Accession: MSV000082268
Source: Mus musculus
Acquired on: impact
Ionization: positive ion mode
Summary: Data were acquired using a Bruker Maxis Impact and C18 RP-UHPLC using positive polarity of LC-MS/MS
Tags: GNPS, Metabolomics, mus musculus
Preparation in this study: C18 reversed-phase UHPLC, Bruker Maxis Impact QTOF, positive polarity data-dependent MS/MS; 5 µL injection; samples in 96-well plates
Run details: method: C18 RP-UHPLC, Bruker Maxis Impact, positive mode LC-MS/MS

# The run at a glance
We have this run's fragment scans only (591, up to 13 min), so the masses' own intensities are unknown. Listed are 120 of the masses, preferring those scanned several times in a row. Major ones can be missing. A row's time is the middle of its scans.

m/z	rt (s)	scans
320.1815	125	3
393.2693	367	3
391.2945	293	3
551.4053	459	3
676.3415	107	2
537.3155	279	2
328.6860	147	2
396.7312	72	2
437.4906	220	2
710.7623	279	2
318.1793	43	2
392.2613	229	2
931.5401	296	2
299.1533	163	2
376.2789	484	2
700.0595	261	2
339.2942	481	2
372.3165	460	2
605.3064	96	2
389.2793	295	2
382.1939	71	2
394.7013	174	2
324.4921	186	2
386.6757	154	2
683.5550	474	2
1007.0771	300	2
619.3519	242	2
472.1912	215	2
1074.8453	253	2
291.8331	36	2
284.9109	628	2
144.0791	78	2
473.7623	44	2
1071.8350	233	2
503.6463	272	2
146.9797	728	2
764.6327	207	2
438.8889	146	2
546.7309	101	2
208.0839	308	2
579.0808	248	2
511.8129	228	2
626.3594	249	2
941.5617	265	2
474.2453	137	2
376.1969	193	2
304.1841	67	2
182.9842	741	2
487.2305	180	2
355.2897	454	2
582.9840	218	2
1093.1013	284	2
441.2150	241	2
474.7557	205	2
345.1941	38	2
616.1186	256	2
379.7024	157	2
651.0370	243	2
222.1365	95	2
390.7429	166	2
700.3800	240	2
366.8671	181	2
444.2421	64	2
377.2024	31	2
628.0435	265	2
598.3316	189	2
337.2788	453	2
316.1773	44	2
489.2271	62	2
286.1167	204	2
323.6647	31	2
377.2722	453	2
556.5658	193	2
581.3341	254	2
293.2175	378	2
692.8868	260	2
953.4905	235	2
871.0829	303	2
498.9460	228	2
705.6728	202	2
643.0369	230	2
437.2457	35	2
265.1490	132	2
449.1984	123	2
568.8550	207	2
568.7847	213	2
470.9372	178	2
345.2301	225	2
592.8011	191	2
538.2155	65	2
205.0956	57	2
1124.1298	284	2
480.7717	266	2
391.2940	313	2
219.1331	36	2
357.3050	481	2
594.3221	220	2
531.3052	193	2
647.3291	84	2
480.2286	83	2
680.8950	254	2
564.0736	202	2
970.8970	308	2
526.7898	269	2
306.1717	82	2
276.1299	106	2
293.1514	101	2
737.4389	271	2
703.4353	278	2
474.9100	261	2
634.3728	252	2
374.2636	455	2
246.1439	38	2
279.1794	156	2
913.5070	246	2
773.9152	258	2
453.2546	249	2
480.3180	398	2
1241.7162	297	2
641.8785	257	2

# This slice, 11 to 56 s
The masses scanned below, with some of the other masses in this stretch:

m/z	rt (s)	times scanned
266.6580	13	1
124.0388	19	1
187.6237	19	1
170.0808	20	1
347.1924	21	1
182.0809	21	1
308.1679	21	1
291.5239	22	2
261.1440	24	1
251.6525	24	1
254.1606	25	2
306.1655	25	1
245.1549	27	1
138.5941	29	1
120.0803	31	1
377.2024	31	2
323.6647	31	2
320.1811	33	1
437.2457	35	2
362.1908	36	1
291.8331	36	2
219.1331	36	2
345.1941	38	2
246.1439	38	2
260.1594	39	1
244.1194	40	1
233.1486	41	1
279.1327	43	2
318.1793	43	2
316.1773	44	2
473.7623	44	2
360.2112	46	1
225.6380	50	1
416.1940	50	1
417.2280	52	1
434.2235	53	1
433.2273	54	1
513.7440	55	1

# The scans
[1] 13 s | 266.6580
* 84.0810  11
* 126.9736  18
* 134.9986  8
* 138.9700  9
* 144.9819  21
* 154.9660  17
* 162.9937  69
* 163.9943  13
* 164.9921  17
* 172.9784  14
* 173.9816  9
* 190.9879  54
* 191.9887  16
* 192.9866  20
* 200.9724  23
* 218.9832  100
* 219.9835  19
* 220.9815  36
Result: Likely inorganic or metal-containing ion.

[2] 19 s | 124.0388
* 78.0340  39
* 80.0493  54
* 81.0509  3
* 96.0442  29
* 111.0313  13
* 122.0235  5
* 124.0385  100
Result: [M+H]+ of C6H5NO2, probably nicotinic acid, O=C(O)c1cccnc1. Class: Pyridines and derivatives.
Peak assignments: 78.0340 C5H4N+ (loss of CH2O2); 80.0493 C5H6N+ (loss of CO2); 96.0442 C5H6NO+ (loss of CO); 111.0313 C5H5NO2+•; 124.0385 precursor
Candidates for C6H5NO2 [M+H]+, with the chance of each: nicotinic acid, O=C(O)c1cccnc1 (89%); other (11%)

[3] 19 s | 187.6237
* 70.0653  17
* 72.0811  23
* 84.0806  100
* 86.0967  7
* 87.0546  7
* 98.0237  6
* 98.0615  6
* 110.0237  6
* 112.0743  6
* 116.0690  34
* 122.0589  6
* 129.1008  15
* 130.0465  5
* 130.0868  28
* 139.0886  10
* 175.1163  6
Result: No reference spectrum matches. No confident formula.

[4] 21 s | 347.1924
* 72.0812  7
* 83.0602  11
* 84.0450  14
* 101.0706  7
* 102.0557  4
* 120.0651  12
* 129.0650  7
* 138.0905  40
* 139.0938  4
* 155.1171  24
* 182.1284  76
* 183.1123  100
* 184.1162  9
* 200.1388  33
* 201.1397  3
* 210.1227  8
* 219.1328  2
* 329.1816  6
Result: [M+H]+ of C14H26N4O6; a weak lead is Gln-Val-Thr, CC(C)C(NC(=O)C(N)CCC(N)=O)C(=O)NC(C(=O)O)C(C)O or something close to it.
Peak assignments: 72.0812 C4H10N+; 83.0602 C4H7N2+; 84.0450 C4H6NO+; 101.0706 C4H9N2O+; 120.0651 C4H10NO3+; 129.0650 C5H9N2O2+; 138.0905 C8H12NO+; 155.1171 C8H15N2O+ (loss of C6H12N2O5); 182.1284 C9H16N3O+ (loss of C5H11NO5); 183.1123 C9H15N2O2+ (loss of C5H12N2O4); 200.1388 C9H18N3O2+ (loss of C5H9NO4); 210.1227 C10H16N3O2+ (loss of C4H11NO4); 329.1816 C14H25N4O5+ (loss of H2O)

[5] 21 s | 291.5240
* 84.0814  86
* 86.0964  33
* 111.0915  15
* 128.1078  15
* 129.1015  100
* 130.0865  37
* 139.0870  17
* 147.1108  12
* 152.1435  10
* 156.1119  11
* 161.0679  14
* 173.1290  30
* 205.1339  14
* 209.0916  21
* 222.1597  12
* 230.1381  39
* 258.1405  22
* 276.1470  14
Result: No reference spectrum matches. No confident formula. Low-mass fragments fit 86.0964 C5H12N+, 84.0814 C5H10N+. Possible markers: 86.0964 (leucine or isoleucine immonium), 84.0814 (lysine or pipecolate immonium).

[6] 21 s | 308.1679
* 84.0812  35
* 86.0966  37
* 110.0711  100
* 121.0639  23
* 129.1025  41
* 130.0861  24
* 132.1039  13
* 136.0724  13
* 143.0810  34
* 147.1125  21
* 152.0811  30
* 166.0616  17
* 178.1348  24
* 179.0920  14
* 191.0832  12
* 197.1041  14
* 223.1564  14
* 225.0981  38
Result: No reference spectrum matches. No confident formula. Low-mass fragments fit 129.1025 C6H13N2O+, 86.0966 C5H12N+, 84.0812 C5H10N+. Possible markers: 86.0966 (leucine or isoleucine immonium), 84.0812 (lysine or pipecolate immonium).

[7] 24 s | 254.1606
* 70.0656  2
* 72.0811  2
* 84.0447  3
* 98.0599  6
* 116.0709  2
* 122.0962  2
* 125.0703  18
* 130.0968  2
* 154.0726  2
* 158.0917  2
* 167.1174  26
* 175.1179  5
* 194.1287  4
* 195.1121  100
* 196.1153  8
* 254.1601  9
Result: [M+H]+ of C11H19N5O2; a weak lead is Verpacamide A, NC(N)=NCCCC1NC(=O)C2CCCN2C1=O or something close to it. Class: Carboxylic acids and derivatives.
Peak assignments: 98.0599 C5H8NO+ (loss of C6H12N4O); 125.0703 C6H9N2O+ (loss of C5H11N3O); 167.1174 C9H15N2O+ (loss of C2H5N3O); 175.1179 C6H15N4O2+ (loss of C5H5N); 194.1287 C10H16N3O+ (loss of CH4N2O); 195.1121 C10H15N2O2+ (loss of CH5N3); 254.1601 precursor

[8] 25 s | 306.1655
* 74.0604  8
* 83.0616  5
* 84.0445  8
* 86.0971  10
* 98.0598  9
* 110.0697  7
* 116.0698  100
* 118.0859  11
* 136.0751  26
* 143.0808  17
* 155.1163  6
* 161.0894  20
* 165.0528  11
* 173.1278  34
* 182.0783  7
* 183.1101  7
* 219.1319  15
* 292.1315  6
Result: [M+H]+ of C12H23N3O6; a weak lead is Ser-Thr-Val, CC(C)C(NC(=O)C(NC(=O)C(N)CO)C(C)O)C(=O)O or something close to it.
Peak assignments: 74.0604 C3H8NO+; 84.0445 C4H6NO+; 86.0971 C5H12N+; 98.0598 C5H8NO+; 110.0697 C5H8N3+ (loss of C7H16O6); 116.0698 C5H10NO2+ (loss of C7H14N2O4); 118.0859 C5H12NO2+ (loss of C7H12N2O4); 136.0751 C8H10NO+; 143.0808 C6H11N2O2+ (loss of C6H13NO4); 155.1163 C8H15N2O+ (loss of C4H9NO5); 165.0528 C9H9O3+; 173.1278 C8H17N2O2+ (loss of C4H7NO4); 219.1319 C9H19N2O4+ (loss of C3H5NO2)
Candidates for C12H23N3O6 [M+H]+, with the chance of each: Ser-Thr-Val, CC(C)C(NC(=O)C(NC(=O)C(N)CO)C(C)O)C(=O)O (41%); other (59%)

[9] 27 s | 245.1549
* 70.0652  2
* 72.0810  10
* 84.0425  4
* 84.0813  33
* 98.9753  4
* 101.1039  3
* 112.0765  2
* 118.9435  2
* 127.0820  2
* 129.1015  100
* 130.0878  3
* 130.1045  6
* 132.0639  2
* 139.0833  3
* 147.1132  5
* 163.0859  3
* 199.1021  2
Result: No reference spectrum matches. No confident formula. Low-mass fragments fit 84.0813 C5H10N+, 72.0810 C4H10N+. Possible markers: 84.0813 (lysine or pipecolate immonium).

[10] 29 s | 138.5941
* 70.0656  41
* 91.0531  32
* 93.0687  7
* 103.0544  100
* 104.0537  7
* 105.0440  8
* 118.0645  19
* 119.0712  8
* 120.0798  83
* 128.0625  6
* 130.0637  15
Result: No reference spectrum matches. No confident formula.

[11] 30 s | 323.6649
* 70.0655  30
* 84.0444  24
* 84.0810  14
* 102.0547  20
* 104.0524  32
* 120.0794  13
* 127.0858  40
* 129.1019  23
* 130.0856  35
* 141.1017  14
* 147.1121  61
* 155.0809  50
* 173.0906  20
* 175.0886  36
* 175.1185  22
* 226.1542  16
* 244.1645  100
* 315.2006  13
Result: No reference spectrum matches. No confident formula. Low-mass fragments fit 102.0547 C4H8NO2+, 84.0810 C5H10N+, 84.0444 C4H6NO+, 70.0655 C4H8N+. Possible markers: 84.0444 (glutamate or glutamine fragment), 70.0655 (proline immonium).

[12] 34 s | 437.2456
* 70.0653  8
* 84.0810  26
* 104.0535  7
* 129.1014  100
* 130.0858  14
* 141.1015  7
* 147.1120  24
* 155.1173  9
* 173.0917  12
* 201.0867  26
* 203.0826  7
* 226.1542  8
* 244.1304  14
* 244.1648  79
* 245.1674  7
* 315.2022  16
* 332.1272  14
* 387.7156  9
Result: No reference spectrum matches. Tentative formulas, best first: C23H37N2O4S+, score 0.09. Low-mass fragments fit 84.0810 C5H10N+, 70.0653 C4H8N+. Possible markers: 84.0810 (lysine or pipecolate immonium).

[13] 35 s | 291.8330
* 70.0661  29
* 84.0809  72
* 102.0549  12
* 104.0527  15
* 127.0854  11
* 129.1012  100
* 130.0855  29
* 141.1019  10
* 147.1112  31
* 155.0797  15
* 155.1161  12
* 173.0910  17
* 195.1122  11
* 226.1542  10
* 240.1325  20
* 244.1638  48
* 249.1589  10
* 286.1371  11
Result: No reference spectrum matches. No confident formula. Low-mass fragments fit 84.0809 C5H10N+. Possible markers: 84.0809 (lysine or pipecolate immonium).

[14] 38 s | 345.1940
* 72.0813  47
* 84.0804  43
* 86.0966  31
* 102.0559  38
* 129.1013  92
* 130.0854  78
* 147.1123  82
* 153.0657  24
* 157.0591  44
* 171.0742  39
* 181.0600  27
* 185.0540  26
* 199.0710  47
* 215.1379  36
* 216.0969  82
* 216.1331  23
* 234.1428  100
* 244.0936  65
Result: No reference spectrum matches. No confident formula. Low-mass fragments fit 86.0966 C5H12N+, 84.0804 C5H10N+, 72.0813 C4H10N+. Possible markers: 86.0966 (leucine or isoleucine immonium), 84.0804 (lysine or pipecolate immonium).

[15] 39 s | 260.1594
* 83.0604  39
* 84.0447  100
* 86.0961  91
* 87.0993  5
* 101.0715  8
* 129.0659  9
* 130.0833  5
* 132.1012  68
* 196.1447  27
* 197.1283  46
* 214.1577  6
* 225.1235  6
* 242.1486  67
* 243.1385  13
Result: [M+H]+ of C11H21N3O4; a weak lead is Gln-Leu, CC(C)CC(NC(=O)C(N)CCC(N)=O)C(=O)O or something close to it. Class: Carboxylic acids and derivatives.
Peak assignments: 83.0604 C4H7N2+ (loss of C7H15NO4); 84.0447 C4H6NO+ (loss of C7H16N2O3); 86.0961 C5H12N+ (loss of C6H10N2O4); 101.0715 C4H9N2O+ (loss of C7H13NO3); 129.0659 C5H9N2O2+ (loss of C6H13NO2); 132.1012 C6H14NO2+ (loss of C5H8N2O2); 196.1447 C10H18N3O+ (loss of CH2O2 + H2O); 197.1283 C10H17N2O2+ (loss of CH5NO2); 225.1235 C11H17N2O3+ (loss of H2O + NH3); 242.1486 C11H20N3O3+ (loss of H2O)

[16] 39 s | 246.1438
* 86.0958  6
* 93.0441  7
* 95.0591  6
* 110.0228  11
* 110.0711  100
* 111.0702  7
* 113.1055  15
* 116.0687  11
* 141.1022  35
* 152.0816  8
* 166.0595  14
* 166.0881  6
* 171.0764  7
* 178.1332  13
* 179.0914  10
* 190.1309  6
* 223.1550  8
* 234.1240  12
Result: [M+H]+ of C10H19N3O4; a weak lead is Asn-Leu, CC(C)CC(NC(=O)C(N)CC(N)=O)C(=O)O or something close to it. Class: Carboxylic acids and derivatives.
Peak assignments: 86.0958 C5H12N+ (loss of C5H8N2O4); 93.0441 C5H5N2+; 95.0591 C5H7N2+ (loss of C5H13NO4); 110.0228 C5H4NO2+; 110.0711 C5H8N3+ (loss of C5H12O4); 113.1055 C6H13N2+ (loss of C4H7NO4); 141.1022 C7H13N2O+ (loss of C3H7NO3); 152.0816 C7H10N3O+; 166.0595 C7H8N3O2+; 171.0764 C7H11N2O3+ (loss of C3H9NO)

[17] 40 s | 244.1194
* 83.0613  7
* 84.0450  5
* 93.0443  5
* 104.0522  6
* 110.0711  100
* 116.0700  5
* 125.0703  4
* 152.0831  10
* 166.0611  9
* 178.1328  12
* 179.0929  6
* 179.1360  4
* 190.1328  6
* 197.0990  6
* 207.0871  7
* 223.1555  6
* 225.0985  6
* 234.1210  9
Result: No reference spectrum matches. No confident formula.

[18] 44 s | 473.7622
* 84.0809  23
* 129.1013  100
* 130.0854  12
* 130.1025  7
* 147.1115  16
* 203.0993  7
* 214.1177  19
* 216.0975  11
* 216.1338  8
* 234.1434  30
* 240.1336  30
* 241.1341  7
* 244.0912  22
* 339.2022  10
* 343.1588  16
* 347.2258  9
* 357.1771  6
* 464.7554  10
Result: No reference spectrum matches. No confident formula. Low-mass fragments fit 147.1115 C6H15N2O2+, 84.0809 C5H10N+. Possible markers: 84.0809 (lysine or pipecolate immonium).

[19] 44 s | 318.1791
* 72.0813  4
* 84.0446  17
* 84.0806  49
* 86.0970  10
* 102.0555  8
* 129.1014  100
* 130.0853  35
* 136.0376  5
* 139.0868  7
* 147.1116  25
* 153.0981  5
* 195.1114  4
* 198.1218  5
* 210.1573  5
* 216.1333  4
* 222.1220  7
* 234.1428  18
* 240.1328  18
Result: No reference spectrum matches. No confident formula. Low-mass fragments fit 147.1116 C6H15N2O2+, 139.0868 C7H11N2O+, 102.0555 C4H8NO2+, 86.0970 C5H12N+, 84.0806 C5H10N+, 84.0446 C4H6NO+. Possible markers: 84.0806 (lysine or pipecolate immonium), 84.0446 (glutamate or glutamine fragment).

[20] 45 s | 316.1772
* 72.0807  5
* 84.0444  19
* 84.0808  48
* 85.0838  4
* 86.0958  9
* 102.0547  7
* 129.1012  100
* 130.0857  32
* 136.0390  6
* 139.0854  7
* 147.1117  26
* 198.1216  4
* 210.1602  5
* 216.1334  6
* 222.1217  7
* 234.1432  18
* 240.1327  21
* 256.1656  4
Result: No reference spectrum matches. Tentative formulas, best first: C16H22N5O2+, score 0.14. Low-mass fragments fit 147.1117 C6H15N2O2+, 102.0547 C4H8NO2+, 86.0958 C5H12N+, 84.0808 C5H10N+, 84.0444 C4H6NO+, 72.0807 C4H10N+. Possible markers: 84.0808 (lysine or pipecolate immonium), 84.0444 (glutamate or glutamine fragment).

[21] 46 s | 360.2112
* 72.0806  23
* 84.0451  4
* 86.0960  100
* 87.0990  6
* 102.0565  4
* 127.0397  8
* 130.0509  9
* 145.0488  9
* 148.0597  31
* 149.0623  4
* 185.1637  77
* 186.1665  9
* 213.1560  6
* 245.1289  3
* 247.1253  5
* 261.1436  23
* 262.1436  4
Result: C16H30N3O6+; most likely C16H29N3O6 as [M+H]+. No structure assigned. Class: Polypeptides.
Peak assignments: 72.0806 C4H10N+; 86.0960 C5H12N+; 145.0488 C6H9O4+; 148.0597 C5H10NO4+; 185.1637 C10H21N2O+ (loss of C6H9NO5); 261.1436 C11H21N2O5+ (loss of C5H9NO); 262.1436 C15H20NO3+
Candidates for C16H29N3O6 [M+H]+, with the chance of each: Leu-Val-Glu, CC(C)CC(N)C(=O)NC(C(=O)NC(CCC(=O)O)C(=O)O)C(C)C (18%); Ile-Val-Glu, CCC(C)C(N)C(=O)NC(C(=O)NC(CCC(=O)O)C(=O)O)C(C)C (9%); Val-Leu-Glu, CC(C)CC(NC(=O)C(N)C(C)C)C(=O)NC(CCC(=O)O)C(=O)O (4%); other (69%)

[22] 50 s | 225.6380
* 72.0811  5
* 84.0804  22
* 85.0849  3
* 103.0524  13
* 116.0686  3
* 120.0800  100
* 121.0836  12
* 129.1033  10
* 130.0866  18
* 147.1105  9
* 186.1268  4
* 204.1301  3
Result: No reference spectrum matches. No confident formula.

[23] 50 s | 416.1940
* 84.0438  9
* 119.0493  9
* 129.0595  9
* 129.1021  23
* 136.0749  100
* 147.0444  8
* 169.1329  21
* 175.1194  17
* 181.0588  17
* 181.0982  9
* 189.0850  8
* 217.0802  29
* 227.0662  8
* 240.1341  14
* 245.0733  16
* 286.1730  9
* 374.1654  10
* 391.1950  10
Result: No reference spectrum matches. No confident formula. Low-mass fragments fit 84.0438 C4H6NO+.

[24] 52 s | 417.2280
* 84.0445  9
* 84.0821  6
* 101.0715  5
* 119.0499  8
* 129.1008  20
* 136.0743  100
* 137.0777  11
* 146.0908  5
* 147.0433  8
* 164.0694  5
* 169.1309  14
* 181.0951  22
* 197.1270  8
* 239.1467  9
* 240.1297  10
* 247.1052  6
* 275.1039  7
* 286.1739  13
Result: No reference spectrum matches. No confident formula. Low-mass fragments fit 101.0715 C4H9N2O+, 84.0445 C4H6NO+.

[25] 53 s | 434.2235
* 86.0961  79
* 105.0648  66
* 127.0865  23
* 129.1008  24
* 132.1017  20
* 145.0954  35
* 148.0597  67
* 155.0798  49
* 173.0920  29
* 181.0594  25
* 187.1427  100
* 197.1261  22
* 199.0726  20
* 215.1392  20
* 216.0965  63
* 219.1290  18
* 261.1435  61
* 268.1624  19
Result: C17H32N5O8+; most likely C17H31N5O8 as [M+H]+. No structure assigned. Class: Polypeptides.
Peak assignments: 86.0961 C5H12N+; 105.0648 C3H9N2O2+; 127.0865 C6H11N2O+; 129.1008 C6H13N2O+; 132.1017 C6H14NO2+; 145.0954 C6H13N2O2+; 148.0597 C5H10NO4+; 155.0798 C7H11N2O2+; 173.0920 C7H13N2O3+; 181.0594 C8H9N2O3+; 187.1427 C9H19N2O2+; 199.0726 C11H9N3O+•; 215.1392 C10H19N2O3+; 216.0965 C8H14N3O4+; 261.1435 C11H21N2O5+ (loss of C6H11N3O3); 268.1624 C13H22N3O3+ (loss of C4H10N2O5)

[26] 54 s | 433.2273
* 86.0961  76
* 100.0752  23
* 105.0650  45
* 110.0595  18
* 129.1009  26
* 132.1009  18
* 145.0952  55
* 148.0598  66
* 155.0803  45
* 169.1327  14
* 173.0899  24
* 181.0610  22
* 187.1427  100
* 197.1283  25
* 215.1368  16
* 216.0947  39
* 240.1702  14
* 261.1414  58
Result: C18H33N4O8+; most likely C18H32N4O8 as [M+H]+. No structure assigned. Class: Polypeptides.
Peak assignments: 86.0961 C5H12N+; 100.0752 C5H10NO+; 105.0650 C3H9N2O2+; 110.0595 C6H8NO+; 129.1009 C6H13N2O+; 132.1009 C6H14NO2+; 145.0952 C6H13N2O2+; 148.0598 C5H10NO4+; 155.0803 C7H11N2O2+; 169.1327 C9H17N2O+; 173.0899 C7H13N2O3+; 181.0610 C8H9N2O3+; 187.1427 C9H19N2O2+; 197.1283 C10H17N2O2+; 215.1368 C10H19N2O3+; 240.1702 C12H22N3O2+ (loss of C6H11NO6); 261.1414 C11H21N2O5+ (loss of C7H12N2O3)
Candidates for C18H32N4O8 [M+H]+, with the chance of each: CC(C)CC(NC(=O)C(NC(=O)C(C)N)C(C)O)C(=O)NC(CCC(=O)O)C(=O)O (in silico) (14%); other (86%)

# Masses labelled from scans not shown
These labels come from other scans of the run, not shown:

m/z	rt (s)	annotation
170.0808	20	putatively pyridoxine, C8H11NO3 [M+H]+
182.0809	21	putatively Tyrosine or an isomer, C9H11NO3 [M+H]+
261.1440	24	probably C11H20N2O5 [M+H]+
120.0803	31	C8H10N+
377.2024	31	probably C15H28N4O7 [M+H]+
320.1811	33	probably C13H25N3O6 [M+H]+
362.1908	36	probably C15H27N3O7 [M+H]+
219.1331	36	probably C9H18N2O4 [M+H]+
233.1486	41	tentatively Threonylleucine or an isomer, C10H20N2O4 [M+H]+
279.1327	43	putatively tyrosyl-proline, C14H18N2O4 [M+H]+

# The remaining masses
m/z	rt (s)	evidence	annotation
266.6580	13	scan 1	probably an inorganic or metal-containing ion
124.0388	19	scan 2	likely nicotinic acid, C6H5NO2 [M+H]+
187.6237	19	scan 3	unknown
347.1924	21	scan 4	tentatively Gln-Val-Thr or an isomer, C14H26N4O6 [M+H]+
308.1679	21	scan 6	unknown
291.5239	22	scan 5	unknown
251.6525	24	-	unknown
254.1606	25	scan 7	tentatively Verpacamide A or an isomer, C11H19N5O2 [M+H]+
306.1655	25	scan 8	tentatively Ser-Thr-Val or an isomer, C12H23N3O6 [M+H]+
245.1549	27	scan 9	unknown
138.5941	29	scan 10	unknown
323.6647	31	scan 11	unknown
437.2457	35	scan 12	unknown
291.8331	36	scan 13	unknown
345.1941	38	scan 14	unknown
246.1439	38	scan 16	tentatively Asn-Leu or an isomer, C10H19N3O4 [M+H]+
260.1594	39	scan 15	tentatively Gln-Leu or an isomer, C11H21N3O4 [M+H]+
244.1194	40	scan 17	unknown
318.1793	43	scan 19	unknown
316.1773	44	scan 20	unknown
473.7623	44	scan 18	unknown
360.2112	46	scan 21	probably C16H29N3O6 [M+H]+
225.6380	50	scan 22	unknown
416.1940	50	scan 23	unknown
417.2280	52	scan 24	unknown
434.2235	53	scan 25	probably C17H31N5O8 [M+H]+
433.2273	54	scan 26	probably C18H32N4O8 [M+H]+
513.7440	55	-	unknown